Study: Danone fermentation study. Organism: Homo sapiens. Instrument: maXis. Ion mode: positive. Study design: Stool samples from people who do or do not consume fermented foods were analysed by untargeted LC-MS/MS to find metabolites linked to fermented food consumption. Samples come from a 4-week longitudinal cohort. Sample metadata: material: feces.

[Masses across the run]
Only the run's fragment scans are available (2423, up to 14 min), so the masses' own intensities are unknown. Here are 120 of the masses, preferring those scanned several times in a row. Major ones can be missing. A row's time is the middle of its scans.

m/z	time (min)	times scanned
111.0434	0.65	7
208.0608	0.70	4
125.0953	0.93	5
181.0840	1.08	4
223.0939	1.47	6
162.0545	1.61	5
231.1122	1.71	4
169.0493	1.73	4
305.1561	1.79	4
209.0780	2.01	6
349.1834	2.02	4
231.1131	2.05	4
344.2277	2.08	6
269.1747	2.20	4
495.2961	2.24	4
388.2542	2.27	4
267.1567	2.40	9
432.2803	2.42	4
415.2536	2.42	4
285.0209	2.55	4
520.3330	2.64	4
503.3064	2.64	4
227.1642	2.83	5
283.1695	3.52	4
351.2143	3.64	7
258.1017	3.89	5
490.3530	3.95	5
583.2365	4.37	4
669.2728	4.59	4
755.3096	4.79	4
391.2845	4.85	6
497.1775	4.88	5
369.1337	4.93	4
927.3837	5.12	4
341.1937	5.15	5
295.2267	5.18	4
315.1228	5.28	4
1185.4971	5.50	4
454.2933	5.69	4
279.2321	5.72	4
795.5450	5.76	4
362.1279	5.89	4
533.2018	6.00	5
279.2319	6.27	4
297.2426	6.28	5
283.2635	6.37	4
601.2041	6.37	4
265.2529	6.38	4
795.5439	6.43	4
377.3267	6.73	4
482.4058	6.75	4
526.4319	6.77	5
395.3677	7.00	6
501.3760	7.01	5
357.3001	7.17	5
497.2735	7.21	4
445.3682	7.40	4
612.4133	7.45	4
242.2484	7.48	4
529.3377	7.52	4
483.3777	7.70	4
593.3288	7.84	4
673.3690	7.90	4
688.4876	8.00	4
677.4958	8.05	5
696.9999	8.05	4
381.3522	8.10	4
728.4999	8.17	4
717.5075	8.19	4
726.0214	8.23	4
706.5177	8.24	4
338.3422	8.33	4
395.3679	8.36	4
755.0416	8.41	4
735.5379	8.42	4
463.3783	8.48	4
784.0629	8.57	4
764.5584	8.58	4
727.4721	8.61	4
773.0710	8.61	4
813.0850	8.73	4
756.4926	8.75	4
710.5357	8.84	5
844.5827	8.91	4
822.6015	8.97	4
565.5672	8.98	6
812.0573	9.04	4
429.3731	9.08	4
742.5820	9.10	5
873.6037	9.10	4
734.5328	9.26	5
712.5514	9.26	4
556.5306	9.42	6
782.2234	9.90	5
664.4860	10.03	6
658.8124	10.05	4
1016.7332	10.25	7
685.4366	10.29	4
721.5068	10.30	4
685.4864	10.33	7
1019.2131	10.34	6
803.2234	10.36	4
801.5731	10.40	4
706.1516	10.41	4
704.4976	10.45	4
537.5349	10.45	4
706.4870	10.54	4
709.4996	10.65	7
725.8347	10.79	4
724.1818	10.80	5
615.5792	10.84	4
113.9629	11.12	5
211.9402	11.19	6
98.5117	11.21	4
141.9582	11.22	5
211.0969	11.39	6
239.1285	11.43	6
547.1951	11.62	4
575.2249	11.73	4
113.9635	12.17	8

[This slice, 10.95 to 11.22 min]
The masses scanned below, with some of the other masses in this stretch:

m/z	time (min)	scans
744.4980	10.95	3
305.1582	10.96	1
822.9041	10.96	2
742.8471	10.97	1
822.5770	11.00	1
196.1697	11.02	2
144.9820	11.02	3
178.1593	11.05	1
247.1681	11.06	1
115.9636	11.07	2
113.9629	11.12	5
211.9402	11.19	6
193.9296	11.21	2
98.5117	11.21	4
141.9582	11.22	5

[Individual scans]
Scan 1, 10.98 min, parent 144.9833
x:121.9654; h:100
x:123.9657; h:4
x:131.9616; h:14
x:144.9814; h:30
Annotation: Best ion formula, uncertain: C5H2N2NaS+. This scan alone may not settle the call. Much of the strong signal is not assigned to this ion.

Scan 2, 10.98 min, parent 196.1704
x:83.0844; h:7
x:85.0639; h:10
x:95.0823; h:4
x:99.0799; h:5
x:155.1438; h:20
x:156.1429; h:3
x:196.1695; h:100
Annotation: Best ion formula, uncertain: C12H22NO+. This scan alone may not settle the call.

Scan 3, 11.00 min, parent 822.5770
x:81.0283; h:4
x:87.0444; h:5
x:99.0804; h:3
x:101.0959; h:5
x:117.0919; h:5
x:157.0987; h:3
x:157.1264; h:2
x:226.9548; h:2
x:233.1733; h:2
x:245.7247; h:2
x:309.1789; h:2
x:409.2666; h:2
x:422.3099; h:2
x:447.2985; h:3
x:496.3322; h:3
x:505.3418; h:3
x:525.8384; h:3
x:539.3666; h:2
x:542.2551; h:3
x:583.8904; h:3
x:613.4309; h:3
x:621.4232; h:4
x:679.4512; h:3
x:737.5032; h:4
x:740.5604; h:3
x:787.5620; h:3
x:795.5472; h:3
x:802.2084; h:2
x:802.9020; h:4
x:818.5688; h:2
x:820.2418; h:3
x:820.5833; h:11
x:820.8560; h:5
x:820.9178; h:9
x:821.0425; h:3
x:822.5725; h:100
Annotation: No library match. No formula scored well. Fragments with one fitting formula: 101.0959 C6H13O+, 99.0804 C6H11O+, 87.0444 C4H7O2+.

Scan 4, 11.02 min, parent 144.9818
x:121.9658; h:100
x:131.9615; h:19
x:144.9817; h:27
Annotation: Likely inorganic or metal-containing ion.

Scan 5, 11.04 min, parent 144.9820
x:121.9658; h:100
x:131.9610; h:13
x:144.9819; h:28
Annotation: Likely inorganic or metal-containing ion.

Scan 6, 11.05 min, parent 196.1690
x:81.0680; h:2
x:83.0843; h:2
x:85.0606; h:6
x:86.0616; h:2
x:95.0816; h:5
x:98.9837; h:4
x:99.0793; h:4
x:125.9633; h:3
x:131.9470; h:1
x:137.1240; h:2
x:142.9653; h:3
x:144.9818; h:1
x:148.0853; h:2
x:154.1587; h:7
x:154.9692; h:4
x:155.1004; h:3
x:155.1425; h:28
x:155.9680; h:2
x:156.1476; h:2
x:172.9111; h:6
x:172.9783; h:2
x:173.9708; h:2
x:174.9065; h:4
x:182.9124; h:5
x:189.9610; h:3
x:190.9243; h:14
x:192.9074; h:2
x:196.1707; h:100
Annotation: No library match. No formula scored well. Losses from the precursor: C2H2O to 154.1587. Fragments with one fitting formula: 155.1425 C10H19O+, 154.1587 C10H20N+.

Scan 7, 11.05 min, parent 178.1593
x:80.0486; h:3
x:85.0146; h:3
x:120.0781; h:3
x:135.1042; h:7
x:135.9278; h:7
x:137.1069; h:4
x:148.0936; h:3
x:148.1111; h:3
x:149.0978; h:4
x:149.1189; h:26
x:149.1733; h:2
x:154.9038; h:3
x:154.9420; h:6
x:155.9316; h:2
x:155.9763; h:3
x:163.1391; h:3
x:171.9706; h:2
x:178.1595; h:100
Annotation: Ion C12H20N+, likely [M+H]+ of C12H19N; structure open.
Annotated peaks: 178.1595 C12H20N+ (precursor) | 149.1189 C10H15N+• | 148.1111 C10H14N+ loss of C2H6 | 135.1042 C9H13N+• | 80.0486 C5H6N+ loss of C7H14

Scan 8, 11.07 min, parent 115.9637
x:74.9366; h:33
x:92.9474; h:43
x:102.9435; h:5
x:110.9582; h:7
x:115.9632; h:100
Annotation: Likely inorganic or metal-containing ion.

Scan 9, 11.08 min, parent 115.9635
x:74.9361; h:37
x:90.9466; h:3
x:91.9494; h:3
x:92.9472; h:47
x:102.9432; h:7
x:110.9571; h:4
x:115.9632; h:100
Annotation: Likely inorganic or metal-containing ion.

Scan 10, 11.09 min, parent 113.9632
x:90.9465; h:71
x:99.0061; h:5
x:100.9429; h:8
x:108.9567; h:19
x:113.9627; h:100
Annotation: Likely inorganic or metal-containing ion.

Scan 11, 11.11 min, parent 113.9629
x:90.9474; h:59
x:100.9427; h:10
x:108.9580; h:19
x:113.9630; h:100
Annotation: Likely inorganic or metal-containing ion.

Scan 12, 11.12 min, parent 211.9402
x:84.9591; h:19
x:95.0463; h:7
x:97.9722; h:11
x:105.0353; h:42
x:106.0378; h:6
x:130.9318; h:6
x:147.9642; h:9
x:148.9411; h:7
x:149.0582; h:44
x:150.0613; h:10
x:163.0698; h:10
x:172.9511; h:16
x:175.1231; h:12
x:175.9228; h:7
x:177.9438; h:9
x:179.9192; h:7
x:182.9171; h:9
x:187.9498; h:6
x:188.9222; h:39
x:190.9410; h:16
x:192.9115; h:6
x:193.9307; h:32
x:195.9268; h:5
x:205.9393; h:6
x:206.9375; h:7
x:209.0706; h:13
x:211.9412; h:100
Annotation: Likely inorganic or metal-containing ion.

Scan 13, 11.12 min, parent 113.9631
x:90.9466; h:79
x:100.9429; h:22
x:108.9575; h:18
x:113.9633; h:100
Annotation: Likely inorganic or metal-containing ion.

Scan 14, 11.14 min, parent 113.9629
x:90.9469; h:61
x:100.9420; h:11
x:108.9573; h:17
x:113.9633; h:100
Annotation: Likely inorganic or metal-containing ion.

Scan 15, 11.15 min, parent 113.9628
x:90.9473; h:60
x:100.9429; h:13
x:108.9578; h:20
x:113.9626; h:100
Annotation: Likely inorganic or metal-containing ion.

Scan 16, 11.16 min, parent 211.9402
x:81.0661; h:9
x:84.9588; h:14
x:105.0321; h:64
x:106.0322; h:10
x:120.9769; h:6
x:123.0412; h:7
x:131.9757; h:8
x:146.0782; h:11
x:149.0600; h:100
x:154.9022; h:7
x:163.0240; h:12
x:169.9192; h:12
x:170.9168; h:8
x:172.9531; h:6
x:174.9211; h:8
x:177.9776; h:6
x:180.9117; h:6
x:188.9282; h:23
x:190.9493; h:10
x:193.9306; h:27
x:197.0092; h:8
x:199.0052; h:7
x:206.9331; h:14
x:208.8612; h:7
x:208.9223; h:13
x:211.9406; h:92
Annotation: Likely inorganic or metal-containing ion. This scan alone may not settle the call.

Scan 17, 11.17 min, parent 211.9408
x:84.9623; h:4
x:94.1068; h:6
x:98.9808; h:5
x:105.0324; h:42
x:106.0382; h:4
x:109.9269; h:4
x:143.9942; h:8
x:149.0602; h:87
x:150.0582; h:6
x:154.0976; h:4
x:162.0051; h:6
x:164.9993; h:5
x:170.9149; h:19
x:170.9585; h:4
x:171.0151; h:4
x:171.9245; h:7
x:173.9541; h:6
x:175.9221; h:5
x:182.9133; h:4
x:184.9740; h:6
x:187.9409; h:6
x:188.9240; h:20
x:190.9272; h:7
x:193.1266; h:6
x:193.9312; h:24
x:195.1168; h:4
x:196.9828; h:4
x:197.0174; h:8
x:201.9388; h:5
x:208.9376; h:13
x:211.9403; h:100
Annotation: Best ion formula, uncertain: C3H3NO6PS+. This scan alone may not settle the call. Much of the strong signal is not assigned to this ion.

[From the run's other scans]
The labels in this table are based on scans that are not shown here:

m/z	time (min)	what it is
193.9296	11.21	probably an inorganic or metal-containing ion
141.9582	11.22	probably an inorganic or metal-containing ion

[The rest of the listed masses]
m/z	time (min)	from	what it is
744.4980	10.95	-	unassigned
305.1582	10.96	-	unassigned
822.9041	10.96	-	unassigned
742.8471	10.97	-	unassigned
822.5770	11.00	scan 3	unassigned
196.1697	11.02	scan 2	tentatively C12H22NO+
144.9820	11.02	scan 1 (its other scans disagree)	tentatively C5H2N2NaS+ (the spectrum may be mixed)
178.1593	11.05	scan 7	probably C12H19N [M+H]+
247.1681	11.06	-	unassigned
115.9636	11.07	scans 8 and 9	probably an inorganic or metal-containing ion
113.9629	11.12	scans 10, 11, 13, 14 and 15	probably an inorganic or metal-containing ion
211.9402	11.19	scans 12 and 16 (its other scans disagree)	probably an inorganic or metal-containing ion
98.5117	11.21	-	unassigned